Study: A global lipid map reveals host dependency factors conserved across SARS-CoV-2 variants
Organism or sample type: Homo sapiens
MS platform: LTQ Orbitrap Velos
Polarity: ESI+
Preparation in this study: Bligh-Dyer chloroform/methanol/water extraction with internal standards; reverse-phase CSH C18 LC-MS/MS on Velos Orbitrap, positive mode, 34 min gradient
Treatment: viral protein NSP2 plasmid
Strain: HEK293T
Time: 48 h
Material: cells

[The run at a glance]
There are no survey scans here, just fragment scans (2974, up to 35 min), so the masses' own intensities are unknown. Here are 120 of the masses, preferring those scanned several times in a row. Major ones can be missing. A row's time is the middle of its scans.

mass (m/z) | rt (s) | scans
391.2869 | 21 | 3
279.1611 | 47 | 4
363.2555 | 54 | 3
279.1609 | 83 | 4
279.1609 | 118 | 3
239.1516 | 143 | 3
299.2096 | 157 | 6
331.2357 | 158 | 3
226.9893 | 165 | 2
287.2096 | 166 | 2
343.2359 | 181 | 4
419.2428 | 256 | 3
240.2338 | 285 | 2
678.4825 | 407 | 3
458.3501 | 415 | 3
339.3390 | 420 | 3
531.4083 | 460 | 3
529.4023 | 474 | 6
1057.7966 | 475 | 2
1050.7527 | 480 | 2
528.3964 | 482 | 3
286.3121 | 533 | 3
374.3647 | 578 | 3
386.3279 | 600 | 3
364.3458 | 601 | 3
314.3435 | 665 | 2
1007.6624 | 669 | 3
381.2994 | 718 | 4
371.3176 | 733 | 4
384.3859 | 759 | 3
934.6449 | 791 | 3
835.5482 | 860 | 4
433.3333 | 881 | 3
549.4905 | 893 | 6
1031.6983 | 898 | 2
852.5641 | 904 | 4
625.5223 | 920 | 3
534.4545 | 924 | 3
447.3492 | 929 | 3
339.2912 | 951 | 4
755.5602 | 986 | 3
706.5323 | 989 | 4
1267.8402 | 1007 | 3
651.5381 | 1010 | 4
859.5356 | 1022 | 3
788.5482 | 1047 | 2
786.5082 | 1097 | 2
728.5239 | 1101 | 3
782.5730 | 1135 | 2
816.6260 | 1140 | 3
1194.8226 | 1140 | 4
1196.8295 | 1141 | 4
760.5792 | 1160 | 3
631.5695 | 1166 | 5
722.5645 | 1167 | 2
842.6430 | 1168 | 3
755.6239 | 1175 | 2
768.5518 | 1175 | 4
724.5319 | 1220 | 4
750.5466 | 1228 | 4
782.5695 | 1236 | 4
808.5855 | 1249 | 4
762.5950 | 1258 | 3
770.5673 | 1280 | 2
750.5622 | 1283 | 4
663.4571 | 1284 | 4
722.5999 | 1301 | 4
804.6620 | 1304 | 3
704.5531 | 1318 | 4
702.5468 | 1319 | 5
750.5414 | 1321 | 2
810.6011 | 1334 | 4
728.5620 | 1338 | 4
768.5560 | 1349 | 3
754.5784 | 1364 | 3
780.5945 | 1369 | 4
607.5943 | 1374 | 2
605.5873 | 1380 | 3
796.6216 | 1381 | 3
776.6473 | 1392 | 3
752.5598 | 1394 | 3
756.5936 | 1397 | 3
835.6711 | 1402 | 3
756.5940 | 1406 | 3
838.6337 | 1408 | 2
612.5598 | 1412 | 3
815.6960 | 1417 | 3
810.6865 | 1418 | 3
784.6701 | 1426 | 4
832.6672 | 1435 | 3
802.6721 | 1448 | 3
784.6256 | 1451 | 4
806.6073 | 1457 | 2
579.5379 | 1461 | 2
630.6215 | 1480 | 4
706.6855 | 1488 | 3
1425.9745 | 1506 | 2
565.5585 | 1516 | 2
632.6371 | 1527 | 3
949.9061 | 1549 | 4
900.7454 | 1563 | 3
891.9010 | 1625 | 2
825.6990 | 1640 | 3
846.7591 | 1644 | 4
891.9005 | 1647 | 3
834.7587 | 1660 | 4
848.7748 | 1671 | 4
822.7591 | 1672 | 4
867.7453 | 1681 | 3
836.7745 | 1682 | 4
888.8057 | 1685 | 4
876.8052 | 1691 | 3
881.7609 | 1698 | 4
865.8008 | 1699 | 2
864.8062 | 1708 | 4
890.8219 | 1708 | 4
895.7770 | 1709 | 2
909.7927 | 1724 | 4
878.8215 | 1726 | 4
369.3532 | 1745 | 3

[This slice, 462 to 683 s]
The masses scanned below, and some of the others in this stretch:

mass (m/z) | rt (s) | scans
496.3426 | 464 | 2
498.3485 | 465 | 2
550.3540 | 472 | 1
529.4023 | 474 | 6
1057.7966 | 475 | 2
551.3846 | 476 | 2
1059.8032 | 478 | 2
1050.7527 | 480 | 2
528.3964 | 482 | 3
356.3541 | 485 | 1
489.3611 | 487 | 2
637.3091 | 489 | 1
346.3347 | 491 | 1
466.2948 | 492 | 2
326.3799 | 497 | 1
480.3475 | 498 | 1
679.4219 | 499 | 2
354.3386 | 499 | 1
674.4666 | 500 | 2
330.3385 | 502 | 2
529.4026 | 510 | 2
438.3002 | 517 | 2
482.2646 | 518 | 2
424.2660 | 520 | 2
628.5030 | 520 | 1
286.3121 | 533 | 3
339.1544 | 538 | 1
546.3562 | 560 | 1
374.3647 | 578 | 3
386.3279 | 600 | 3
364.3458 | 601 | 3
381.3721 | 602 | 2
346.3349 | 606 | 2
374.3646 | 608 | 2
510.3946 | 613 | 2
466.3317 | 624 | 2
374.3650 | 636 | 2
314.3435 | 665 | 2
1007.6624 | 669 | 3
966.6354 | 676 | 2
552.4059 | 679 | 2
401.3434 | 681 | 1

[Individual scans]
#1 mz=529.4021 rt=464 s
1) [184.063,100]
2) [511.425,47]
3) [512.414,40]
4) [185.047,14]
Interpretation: Tentative composition C32H53N2O4+. A better scan would help confirm this.

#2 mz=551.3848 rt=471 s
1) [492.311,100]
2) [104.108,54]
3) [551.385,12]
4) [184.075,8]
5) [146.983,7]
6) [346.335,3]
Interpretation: Tentative composition C32H52N2NaO4+. Another ion of the same compound would help confirm this. Confidence 0.75.
Fragment ions: 551.385: C32H52N2NaO4+ precursor; 492.311: C29H43NNaO4+; 104.108: C5H14NO+

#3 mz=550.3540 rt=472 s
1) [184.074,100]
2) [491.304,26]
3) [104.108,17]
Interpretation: Ion C27H53NO8P+, likely [M+H]+ of C27H52NO8P; structure open. Confidence 0.85.
Fragment ions: 184.074: C5H15NO4P+; 104.108: C5H14NO+
Chance of each structure for C27H53NO8P [M+H]+: CCCCCCCCC=CCCCCCCCC(=O)OCC(COP(=O)(O)OCC[N+](C)(C)C)OC=O: 0.18; CCCCCCCCC=CCCCCCCCC(=O)OC(COC=O)COP(=O)(O)OCC[N+](C)(C)C: 0.06; other: 0.76

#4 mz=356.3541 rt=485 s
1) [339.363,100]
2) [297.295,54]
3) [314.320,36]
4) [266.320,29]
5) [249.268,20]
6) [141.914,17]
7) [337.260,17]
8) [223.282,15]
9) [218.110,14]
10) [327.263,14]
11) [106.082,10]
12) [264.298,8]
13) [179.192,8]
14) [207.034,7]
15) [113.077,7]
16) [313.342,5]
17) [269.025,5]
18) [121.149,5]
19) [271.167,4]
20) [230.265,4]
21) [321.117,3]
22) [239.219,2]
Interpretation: Tentative composition C22H46NO2+. Much of the strong signal is not assigned to this ion.

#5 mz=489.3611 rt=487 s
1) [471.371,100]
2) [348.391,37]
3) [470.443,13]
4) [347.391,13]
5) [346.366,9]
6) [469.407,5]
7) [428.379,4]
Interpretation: Composition C30H49O5+; not identified further. A better scan would help confirm this. Much of the strong signal is not assigned to this ion.

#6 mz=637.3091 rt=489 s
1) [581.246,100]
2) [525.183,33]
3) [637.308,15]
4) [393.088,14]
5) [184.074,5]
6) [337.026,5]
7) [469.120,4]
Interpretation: Precursor loses C4H8 to 581.246. Tentative formulas, best first: C29H49O15+ 0.86. If right, neutral C29H48O15, [M+H]+. Assuming C29H49O15+: assigned product ions: 581.246 C25H41O15+, 525.183 C21H33O15+, 393.088 C11H21O15+.

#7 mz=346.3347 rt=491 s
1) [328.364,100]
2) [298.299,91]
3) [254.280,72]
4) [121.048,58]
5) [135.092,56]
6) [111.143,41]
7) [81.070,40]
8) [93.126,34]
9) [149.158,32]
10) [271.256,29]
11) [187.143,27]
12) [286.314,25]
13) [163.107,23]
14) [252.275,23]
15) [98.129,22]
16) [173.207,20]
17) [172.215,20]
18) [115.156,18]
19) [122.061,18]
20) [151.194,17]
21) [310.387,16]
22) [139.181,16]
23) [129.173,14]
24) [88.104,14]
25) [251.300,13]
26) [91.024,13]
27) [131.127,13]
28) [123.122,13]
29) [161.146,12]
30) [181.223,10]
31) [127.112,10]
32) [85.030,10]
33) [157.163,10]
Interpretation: Precursor loses C2H4O2 to 286.314. Small ions: 127.112 C8H15O+.

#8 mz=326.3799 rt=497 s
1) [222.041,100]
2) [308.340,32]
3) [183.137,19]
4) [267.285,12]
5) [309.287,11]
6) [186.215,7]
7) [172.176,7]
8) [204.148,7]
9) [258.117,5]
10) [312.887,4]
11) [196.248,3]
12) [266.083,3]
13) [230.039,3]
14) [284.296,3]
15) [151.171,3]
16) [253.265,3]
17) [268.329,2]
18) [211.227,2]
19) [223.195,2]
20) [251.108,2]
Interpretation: Tentative composition C22H48N+. Much of the strong signal is not assigned to this ion.

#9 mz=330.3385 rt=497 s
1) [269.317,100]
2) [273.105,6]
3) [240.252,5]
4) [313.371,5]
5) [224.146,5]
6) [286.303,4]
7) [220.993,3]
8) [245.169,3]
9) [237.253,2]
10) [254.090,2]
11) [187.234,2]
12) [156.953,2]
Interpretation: Tentative composition C20H44NO2+. Much of the strong signal is not assigned to this ion.

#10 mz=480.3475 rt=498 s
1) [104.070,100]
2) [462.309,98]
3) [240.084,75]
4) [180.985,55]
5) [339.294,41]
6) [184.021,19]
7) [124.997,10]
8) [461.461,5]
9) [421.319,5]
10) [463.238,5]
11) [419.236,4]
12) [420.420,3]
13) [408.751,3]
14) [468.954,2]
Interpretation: Tentative composition C24H51NO6P+. A better scan would help confirm this.

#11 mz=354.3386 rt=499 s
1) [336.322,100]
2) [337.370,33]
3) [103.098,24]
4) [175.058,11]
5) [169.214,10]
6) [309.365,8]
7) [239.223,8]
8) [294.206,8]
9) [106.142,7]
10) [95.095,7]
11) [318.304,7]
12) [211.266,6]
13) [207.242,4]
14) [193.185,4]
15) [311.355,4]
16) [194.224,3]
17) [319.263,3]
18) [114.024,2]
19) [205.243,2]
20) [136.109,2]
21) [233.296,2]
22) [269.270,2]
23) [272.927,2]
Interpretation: Tentative composition C22H44NO2+. A better scan would help confirm this. Much of the strong signal is not assigned to this ion.

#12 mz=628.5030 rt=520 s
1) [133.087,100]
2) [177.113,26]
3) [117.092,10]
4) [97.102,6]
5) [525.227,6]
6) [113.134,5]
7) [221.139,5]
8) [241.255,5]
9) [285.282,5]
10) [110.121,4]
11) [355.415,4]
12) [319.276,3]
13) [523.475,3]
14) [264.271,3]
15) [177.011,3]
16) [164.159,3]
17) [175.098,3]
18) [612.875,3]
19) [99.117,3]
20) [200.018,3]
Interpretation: Ion C32H70NO10+, likely [M+NH4]+ of C32H66O10; structure open. Confidence 0.95. Class: Organooxygen compounds.
Fragment ions: 221.139: C10H21O5+; 177.113: C8H17O4+; 133.087: C6H13O3+; 117.092: C6H13O2+; 113.134: C8H17+; 97.102: C7H13+
Chance of each structure for C32H66O10 [M+NH4]+: CCCCCCCCCCCCCCOCCOCCOCCOCCOCCOCCOCCOCCOCCO: 0.50; other: 0.50

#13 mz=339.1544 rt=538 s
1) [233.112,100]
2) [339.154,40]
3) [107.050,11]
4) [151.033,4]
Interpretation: Ion C20H23N2OS+, likely [M+H]+ of C20H22N2OS; structure open. Confidence 0.99.
Fragment ions: 339.154: C20H23N2OS+ precursor; 233.112: C13H17N2S+; 107.050: C7H7O+

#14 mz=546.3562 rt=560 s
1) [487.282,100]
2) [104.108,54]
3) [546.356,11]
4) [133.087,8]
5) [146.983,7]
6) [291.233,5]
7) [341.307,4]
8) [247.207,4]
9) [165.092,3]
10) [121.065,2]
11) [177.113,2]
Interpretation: Lipid LPC 18:0 (C26H54NO7P, [M+Na]+), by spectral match.
Fragment ions: 546.356: C26H54NNaO7P+ precursor; 487.282: C23H45NaO7P+; 341.307: C21H41O3+; 146.983: C2H5NaO4P+; 104.108: C5H14NO+

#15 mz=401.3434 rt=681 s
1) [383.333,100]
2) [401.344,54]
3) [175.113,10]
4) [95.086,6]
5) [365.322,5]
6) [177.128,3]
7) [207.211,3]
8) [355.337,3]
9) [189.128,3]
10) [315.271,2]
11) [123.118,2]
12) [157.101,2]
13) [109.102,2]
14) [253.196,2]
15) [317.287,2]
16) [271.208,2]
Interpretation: Composition C27H45O2+; not identified further. Confidence 1.00.
Fragment ions: 401.344: C27H45O2+ precursor; 383.333: C27H43O+; 365.322: C27H41+; 175.113: C12H15O+; 95.086: C7H11+

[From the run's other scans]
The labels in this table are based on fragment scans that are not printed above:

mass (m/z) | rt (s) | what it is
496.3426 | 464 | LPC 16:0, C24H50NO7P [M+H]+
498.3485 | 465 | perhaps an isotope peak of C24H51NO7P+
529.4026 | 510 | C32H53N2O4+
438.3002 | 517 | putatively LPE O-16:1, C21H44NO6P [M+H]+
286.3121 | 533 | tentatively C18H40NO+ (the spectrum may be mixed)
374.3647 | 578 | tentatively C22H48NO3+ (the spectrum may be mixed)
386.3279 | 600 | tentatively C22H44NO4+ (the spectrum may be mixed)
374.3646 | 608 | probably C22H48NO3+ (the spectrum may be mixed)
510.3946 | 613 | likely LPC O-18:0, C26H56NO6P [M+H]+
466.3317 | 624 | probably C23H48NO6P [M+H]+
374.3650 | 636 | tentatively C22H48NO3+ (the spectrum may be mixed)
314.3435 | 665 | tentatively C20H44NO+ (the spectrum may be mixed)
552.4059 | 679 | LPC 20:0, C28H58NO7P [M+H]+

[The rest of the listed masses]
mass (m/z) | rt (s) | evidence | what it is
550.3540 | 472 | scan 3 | probably C27H52NO8P [M+H]+
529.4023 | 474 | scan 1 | tentatively C32H53N2O4+
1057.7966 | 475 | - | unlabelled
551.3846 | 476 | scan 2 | tentatively C32H52N2NaO4+
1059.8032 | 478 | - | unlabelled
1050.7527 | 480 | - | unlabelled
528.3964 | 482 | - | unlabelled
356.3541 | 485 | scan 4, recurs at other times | tentatively C22H46NO2+ (the spectrum may be mixed) (perhaps background, or a peak's tail)
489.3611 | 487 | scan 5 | probably C30H49O5+ (the spectrum may be mixed)
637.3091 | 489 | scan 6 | unlabelled
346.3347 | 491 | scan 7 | unlabelled
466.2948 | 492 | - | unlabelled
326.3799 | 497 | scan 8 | tentatively C22H48N+ (the spectrum may be mixed)
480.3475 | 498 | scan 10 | tentatively C24H51NO6P+
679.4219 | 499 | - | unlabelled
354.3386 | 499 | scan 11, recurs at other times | tentatively C22H44NO2+ (the spectrum may be mixed) (perhaps background, or a peak's tail)
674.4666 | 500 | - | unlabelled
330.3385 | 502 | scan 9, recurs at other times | tentatively C20H44NO2+ (the spectrum may be mixed) (perhaps background, or a peak's tail)
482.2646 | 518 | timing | probably [M+2Na-H]+ of the molecule that gives 438.3002 (putatively LPE O-16:1)
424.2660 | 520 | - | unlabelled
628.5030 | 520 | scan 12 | probably C32H66O10 [M+NH4]+
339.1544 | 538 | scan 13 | probably C20H22N2OS [M+H]+
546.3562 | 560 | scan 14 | putatively LPC 18:0, C26H54NO7P [M+Na]+
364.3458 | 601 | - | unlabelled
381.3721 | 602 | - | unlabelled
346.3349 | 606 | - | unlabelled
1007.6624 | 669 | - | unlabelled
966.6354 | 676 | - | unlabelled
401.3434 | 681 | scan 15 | C27H45O2+

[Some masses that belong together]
- At 517 s, 2 masses probably come from one molecule, putatively LPE O-16:1 (C21H44NO6P): 438.3002 [M+H]+ and 482.2646 [M+2Na-H]+.